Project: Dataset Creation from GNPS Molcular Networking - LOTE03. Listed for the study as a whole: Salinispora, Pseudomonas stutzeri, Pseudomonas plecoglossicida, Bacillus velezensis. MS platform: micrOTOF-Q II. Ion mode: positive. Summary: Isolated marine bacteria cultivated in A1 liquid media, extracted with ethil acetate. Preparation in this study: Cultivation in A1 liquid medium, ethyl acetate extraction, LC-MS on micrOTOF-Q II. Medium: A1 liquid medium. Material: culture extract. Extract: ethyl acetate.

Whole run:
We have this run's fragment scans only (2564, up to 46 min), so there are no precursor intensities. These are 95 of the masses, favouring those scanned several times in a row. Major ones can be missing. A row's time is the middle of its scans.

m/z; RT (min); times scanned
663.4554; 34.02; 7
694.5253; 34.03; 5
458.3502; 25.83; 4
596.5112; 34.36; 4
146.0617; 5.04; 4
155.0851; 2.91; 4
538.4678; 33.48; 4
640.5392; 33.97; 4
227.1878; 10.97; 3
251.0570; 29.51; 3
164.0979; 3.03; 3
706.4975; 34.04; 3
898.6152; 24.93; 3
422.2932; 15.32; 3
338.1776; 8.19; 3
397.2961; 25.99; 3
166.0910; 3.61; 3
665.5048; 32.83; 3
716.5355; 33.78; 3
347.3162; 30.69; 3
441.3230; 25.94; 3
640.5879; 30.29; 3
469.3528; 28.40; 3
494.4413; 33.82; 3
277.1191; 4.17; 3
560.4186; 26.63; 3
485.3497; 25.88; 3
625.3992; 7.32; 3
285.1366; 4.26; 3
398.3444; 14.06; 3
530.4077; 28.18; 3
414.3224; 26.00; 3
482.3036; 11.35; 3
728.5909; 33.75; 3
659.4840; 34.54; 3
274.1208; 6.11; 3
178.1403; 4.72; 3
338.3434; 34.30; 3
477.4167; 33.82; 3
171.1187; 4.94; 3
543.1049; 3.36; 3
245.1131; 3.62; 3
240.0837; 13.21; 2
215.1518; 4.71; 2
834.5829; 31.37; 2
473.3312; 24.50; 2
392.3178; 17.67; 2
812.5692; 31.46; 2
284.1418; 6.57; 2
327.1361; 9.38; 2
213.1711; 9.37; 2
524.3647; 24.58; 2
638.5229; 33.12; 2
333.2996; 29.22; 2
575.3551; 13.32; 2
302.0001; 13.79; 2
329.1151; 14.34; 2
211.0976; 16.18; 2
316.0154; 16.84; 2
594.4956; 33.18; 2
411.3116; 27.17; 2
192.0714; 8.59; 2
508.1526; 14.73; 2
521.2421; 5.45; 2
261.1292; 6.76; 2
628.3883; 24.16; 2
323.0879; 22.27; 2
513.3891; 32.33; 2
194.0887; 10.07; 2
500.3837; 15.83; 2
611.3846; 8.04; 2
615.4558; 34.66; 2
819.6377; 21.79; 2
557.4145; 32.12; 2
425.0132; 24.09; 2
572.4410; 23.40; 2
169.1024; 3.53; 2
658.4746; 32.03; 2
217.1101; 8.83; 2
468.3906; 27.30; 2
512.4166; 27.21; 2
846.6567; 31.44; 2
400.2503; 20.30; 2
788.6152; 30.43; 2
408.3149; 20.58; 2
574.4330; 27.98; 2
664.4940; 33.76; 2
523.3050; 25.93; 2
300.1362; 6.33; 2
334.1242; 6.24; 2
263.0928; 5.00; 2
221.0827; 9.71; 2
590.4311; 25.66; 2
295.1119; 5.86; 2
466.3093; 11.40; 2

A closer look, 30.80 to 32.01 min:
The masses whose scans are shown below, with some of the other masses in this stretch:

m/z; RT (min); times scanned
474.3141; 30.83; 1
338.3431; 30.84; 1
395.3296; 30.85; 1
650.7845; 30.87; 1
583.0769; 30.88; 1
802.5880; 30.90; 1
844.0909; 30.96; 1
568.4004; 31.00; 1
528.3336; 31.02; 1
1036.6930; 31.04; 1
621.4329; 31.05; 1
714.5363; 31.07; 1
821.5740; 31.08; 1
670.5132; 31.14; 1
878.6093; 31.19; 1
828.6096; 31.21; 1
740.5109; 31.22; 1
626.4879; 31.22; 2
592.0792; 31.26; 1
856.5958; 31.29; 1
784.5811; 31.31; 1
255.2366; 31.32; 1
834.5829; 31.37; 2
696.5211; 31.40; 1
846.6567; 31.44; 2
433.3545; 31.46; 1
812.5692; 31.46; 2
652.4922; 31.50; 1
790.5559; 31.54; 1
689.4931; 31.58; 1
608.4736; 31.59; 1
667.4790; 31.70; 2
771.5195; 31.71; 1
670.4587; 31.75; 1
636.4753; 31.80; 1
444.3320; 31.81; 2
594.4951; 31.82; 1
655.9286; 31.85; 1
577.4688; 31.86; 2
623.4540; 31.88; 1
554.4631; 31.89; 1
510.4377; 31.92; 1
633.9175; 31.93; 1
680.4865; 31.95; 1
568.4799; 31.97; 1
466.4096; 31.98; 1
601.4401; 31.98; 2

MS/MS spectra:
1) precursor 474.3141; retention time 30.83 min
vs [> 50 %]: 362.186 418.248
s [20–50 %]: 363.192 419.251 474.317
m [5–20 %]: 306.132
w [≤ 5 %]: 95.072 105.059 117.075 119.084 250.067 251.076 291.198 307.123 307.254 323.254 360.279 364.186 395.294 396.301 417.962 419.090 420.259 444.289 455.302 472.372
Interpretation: Ion formula probably C28H45NO3P+.
Peak assignments:
474.317 C28H45NO3P+ precursor
418.248 C24H37NO3P+ (loss of C4H8)
362.186 C20H29NO3P+
Structure candidates for C28H44NO3P [M+H]+, most likely first:
CC(C)(C)c1ccc(OP(N)(=O)Oc2ccc(C(C)(C)C)cc2C(C)(C)C)c(C(C)(C)C)c1 (in silico), p=0.13
something else, p=0.87

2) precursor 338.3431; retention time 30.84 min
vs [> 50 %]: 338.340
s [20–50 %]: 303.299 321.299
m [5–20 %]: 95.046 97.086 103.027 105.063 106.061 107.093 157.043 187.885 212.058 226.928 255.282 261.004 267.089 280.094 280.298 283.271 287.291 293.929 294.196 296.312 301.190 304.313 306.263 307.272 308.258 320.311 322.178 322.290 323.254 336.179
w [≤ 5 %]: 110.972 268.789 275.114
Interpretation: Ion formula probably C22H44NO+. This scan alone may not settle the call. Some main peaks are unassigned, so the spectrum may be mixed.

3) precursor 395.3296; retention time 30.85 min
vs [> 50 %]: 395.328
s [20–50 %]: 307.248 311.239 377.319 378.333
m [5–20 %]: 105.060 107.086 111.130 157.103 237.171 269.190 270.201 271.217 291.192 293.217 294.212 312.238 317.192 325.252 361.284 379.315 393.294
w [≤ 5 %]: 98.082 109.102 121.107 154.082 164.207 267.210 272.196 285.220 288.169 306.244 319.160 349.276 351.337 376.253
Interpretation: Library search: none. No formula scored well. Neutral losses: H2O to 377.319. Small ions: 109.102 C8H13+, 107.086 C8H11+.

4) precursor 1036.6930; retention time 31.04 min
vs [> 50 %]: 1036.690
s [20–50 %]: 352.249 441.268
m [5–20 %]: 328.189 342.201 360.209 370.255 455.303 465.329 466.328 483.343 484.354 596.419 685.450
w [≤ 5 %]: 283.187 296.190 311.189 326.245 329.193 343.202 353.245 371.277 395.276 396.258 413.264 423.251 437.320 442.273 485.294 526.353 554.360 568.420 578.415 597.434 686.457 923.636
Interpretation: [M+H]+ of C53H93N7O13; a weak lead is Pumilacidin B, CC(C)CCCCCCCCCC1CC(=O)NC(CCC(=O)O)C(=O)NC(CC(C)C)C(=O)NC(CC(C)C)C(=O)NC(CC(C)C)C(=O)NC(CC(=O)O)C(=O)NC(CC(C)C)C(=O)NC(C(C)C)C(=O)O1 or something close to it.
Peak assignments:
1036.690 C53H94N7O13+ precursor
311.189 C18H23N4O+
296.190 C17H22N5+

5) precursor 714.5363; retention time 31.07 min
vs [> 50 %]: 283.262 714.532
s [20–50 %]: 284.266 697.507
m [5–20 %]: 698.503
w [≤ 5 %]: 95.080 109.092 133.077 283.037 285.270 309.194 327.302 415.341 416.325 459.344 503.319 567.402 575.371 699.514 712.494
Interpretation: [M+NH4]+ of C36H72O12; probably CCCCCCCCCCCCCCCC(=O)OCCOCCOCCOCCOCCOCCOCCOCCOCCOCCO or a near isomer. Class: Fatty Acyls.
Peak assignments:
714.532 C36H76NO12+ precursor
698.503 C35H72NO12+ (loss of CH4)
697.507 C36H73O12+ (loss of NH3)
283.262 C18H35O2+

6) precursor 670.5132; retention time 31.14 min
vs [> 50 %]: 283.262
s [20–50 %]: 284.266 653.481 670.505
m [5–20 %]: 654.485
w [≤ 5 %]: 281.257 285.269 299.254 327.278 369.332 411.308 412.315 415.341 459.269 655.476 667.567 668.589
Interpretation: [M+NH4]+ of C34H68O11; a weak lead is CCCCCCCCCCCCCCCC(=O)OCCOCCOCCOCCOCCOCCOCCOCCOCCO or something close to it. Class: Fatty Acyls.
Peak assignments:
670.505 C34H72NO11+ precursor
653.481 C34H69O11+ (loss of NH3)
283.262 C18H35O2+

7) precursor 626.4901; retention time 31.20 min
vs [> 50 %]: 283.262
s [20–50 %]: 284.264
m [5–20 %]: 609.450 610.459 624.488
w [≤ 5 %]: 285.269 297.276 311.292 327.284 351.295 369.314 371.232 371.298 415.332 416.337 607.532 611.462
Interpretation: [M+NH4]+ of C32H64O10; probably CCCCCCCCCCCCCCCC(=O)OCCOCCOCCOCCOCCOCCOCCOCCO or a near isomer.
Peak assignments:
610.459 C31H64NO10+ (loss of CH4)
283.262 C18H35O2+

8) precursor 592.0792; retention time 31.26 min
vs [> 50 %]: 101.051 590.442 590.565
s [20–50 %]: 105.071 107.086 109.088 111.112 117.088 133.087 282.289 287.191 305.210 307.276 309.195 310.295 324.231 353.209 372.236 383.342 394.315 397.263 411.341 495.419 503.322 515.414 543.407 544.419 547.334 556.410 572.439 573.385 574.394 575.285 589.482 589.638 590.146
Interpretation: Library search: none. No formula scored well. Small ions: 107.086 C8H11+, 105.071 C8H9+.

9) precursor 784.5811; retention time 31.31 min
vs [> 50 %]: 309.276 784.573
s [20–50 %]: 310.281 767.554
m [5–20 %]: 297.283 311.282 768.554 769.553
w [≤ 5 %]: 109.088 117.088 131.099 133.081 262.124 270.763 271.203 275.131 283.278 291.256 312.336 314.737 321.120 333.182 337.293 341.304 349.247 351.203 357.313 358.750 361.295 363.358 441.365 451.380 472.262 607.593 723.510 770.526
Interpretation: C40H82NO13+; most likely C40H78O13 as [M+NH4]+. No structure assigned.
Peak assignments:
784.573 C40H82NO13+ precursor
768.554 C39H78NO13+ (loss of CH4)
767.554 C40H79O13+ (loss of NH3)
309.276 C20H37O2+
Structure candidates for C40H78O13 [M+NH4]+, most likely first:
CCCCCCCCC=CCCCCCCCC(=O)OCCOCCOCCOCCOCCOCCOCCOCCOCCOCCOCCO (in silico), p=0.20
something else, p=0.80

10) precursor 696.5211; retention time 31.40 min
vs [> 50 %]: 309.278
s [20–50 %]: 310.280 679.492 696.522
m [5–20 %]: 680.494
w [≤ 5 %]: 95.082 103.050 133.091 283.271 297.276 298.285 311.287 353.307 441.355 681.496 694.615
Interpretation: [M+NH4]+ of C36H70O11; a weak lead is CCCCCCCCC=CCCCCCCCC(=O)OCCOCCOCCOCCOCCOCCOCCOCCOCCO or something close to it.
Peak assignments:
696.522 C36H74NO11+ precursor
309.278 C20H37O2+

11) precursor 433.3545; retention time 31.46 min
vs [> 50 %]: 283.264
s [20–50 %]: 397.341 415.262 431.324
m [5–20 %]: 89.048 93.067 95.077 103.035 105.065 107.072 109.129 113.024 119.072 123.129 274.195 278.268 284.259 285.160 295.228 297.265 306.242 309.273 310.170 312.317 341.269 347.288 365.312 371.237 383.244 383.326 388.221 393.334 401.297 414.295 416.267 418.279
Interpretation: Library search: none. No formula scored well. Small ions: 113.024 C5H5O3+, 105.065 C3H9N2O2+.

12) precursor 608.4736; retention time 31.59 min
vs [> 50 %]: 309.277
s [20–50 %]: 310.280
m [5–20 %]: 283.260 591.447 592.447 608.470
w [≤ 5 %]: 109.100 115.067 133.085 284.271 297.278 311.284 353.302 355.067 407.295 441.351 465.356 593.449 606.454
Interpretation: C32H66NO9+; most likely C32H62O9 as [M+NH4]+. No structure assigned. Class: Fatty Acyls.
Peak assignments:
608.470 C32H66NO9+ precursor
592.447 C31H62NO9+ (loss of CH4)
591.447 C32H63O9+ (loss of NH3)
309.277 C20H37O2+
Structure candidates for C32H62O9 [M+NH4]+, most likely first:
CCCCCCCCC=CCCCCCCCC(=O)OCCOCCOCCOCCOCCOCCOCCO (in silico), p=0.17
something else, p=0.83

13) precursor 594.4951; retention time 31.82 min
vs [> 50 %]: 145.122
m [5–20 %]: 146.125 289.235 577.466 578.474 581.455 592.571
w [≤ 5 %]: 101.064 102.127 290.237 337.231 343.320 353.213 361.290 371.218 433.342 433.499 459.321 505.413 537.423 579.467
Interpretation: C32H68NO8+; most likely C32H64O8 as [M+NH4]+. No structure assigned. Class: Organooxygen compounds.
Peak assignments:
577.466 C32H65O8+ (loss of NH3)
289.235 C16H33O4+
145.122 C8H17O2+
Structure candidates for C32H64O8 [M+NH4]+, most likely first:
1,6,11,16,21,26,31,36-octaoxacyclotetracontane, C1CCOCCCCOCCCCOCCCCOCCCCOCCCCOCCCCOCCCCOC1, p=0.38
something else, p=0.62

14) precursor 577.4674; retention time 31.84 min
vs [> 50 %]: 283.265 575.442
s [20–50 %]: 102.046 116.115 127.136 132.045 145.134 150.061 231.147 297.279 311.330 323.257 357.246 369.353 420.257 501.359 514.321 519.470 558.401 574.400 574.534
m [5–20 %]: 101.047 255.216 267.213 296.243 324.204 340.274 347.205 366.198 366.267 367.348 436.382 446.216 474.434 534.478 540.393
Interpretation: Appears at about the same time as scan 13, and the two masses fit one molecule, C32H64O8, as [M+NH4]+ there and [M+H]+ here. The ion is then C32H65O8+.

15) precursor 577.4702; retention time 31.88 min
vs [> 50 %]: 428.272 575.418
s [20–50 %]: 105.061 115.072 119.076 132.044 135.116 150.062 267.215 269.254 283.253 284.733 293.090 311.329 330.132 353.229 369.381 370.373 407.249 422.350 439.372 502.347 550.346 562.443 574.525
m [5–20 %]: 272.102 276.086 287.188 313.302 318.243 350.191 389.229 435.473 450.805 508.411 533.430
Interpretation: Elutes with scan 13, and the two masses fit one molecule, C32H64O8, as [M+NH4]+ there and [M+H]+ here. So this ion is probably C32H65O8+.

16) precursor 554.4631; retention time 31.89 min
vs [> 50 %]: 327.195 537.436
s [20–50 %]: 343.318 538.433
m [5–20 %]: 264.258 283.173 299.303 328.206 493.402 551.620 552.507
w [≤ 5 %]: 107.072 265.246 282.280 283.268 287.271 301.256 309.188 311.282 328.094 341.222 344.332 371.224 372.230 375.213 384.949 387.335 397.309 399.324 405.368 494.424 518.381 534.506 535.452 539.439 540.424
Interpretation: Ion formula probably C29H64NO8+. This scan alone may not settle the call.

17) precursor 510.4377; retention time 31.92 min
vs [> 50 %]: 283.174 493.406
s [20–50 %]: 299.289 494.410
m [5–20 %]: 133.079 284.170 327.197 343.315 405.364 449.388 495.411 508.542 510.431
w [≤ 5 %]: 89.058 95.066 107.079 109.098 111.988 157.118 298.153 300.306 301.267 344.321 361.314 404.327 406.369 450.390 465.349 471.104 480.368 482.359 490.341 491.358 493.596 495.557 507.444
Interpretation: [M+NH4]+ of C27H56O7; a weak lead is CCCCCCCCCCCCCCCOCCOCCOCCOCCOCCOCCO or something close to it. Class: Organooxygen compounds.
Peak assignments:
510.431 C27H60NO7+ precursor
493.406 C27H57O7+ (loss of NH3)
449.388 C25H53O6+ (loss of C2H7NO)
284.170 C11H26NO7+
283.174 C12H27O7+

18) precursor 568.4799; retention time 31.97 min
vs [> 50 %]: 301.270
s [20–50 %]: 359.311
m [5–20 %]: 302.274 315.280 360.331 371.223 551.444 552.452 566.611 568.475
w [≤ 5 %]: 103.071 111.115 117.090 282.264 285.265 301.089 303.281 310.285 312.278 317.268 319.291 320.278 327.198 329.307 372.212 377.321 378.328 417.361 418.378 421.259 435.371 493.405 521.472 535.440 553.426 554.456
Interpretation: Ion formula probably C30H66NO8+. This spectrum alone may not be enough to confirm it. Some main peaks are unassigned, so the spectrum may be mixed.

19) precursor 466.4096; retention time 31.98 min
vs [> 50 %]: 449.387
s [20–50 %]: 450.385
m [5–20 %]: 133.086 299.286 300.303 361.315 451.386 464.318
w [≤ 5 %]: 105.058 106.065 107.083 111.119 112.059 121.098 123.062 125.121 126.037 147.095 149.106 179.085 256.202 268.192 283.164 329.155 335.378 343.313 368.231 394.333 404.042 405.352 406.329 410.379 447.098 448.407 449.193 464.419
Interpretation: C25H56NO6+; most likely C25H52O6 as [M+NH4]+. No structure assigned. This scan alone may not settle the call.
Peak assignments:
449.387 C25H53O6+ (loss of NH3)
Structure candidates for C25H52O6 [M+NH4]+, most likely first:
CCCCCCCCCCCCCCCOCCOCCOCCOCCOCCO, p=0.46
something else, p=0.54

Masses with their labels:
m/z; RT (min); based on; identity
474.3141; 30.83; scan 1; tentatively C28H45NO3P+
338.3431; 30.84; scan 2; tentatively C22H44NO+ (the spectrum may be mixed)
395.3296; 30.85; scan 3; no label
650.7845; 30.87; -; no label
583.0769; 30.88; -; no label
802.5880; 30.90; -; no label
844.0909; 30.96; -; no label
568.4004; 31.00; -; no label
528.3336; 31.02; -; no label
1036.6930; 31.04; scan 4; tentatively Pumilacidin B or an isomer, C53H93N7O13 [M+H]+
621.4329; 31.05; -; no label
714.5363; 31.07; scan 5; likely CCCCCCCCCCCCCCCC(=O)OCCOCCOCCOCCOCCOCCOCCOCCOCCOCCO or an isomer, C36H72O12 [M+NH4]+, usually a lab contaminant
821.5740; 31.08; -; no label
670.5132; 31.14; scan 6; tentatively CCCCCCCCCCCCCCCC(=O)OCCOCCOCCOCCOCCOCCOCCOCCOCCO or an isomer, C34H68O11 [M+NH4]+, usually a lab contaminant
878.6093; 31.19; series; probably an ethoxylated polymer, one of a series with steps of C2H4O
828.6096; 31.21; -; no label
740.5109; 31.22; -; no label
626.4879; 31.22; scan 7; likely CCCCCCCCCCCCCCCC(=O)OCCOCCOCCOCCOCCOCCOCCOCCO or an isomer, C32H64O10 [M+NH4]+, usually a lab contaminant
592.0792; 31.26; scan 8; no label
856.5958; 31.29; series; probably an ethoxylated polymer, one of a series with steps of C2H4O
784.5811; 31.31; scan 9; probably C40H78O13 [M+NH4]+
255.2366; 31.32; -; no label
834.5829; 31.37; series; probably an ethoxylated polymer, one of a series with steps of C2H4O
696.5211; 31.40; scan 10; tentatively CCCCCCCCC=CCCCCCCCC(=O)OCCOCCOCCOCCOCCOCCOCCOCCOCCO or an isomer, C36H70O11 [M+NH4]+, usually a lab contaminant
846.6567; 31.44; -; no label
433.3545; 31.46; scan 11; no label
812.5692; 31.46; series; probably an ethoxylated polymer, one of a series with steps of C2H4O
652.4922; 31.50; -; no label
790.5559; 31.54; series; probably an ethoxylated polymer, one of a series with steps of C2H4O
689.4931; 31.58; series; probably an ethoxylated polymer, one of a series with steps of C2H4O
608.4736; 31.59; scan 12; probably C32H62O9 [M+NH4]+
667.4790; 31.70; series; probably an ethoxylated polymer, one of a series with steps of C2H4O
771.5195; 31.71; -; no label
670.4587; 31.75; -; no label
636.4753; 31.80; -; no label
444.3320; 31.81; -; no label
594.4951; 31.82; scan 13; probably C32H64O8 [M+NH4]+
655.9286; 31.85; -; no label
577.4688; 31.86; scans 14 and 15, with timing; probably [M+H]+ of the molecule that gives 594.4951 (C32H64O8)
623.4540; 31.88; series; probably an ethoxylated polymer, one of a series with steps of C2H4O
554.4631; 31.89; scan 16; tentatively C29H64NO8+
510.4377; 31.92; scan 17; tentatively CCCCCCCCCCCCCCCOCCOCCOCCOCCOCCOCCO or an isomer, C27H56O7 [M+NH4]+, usually a lab contaminant
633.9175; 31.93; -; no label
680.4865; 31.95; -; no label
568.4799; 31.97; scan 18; tentatively C30H66NO8+ (the spectrum may be mixed), in a PEG-type series, so probably a contaminant
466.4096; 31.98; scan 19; probably C25H52O6 [M+NH4]+
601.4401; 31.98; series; probably an ethoxylated polymer, one of a series with steps of C2H4O

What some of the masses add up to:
- At 31.82 min, 2 masses probably come from one molecule, C32H64O8: 594.4951 [M+NH4]+ and 577.4688 [M+H]+.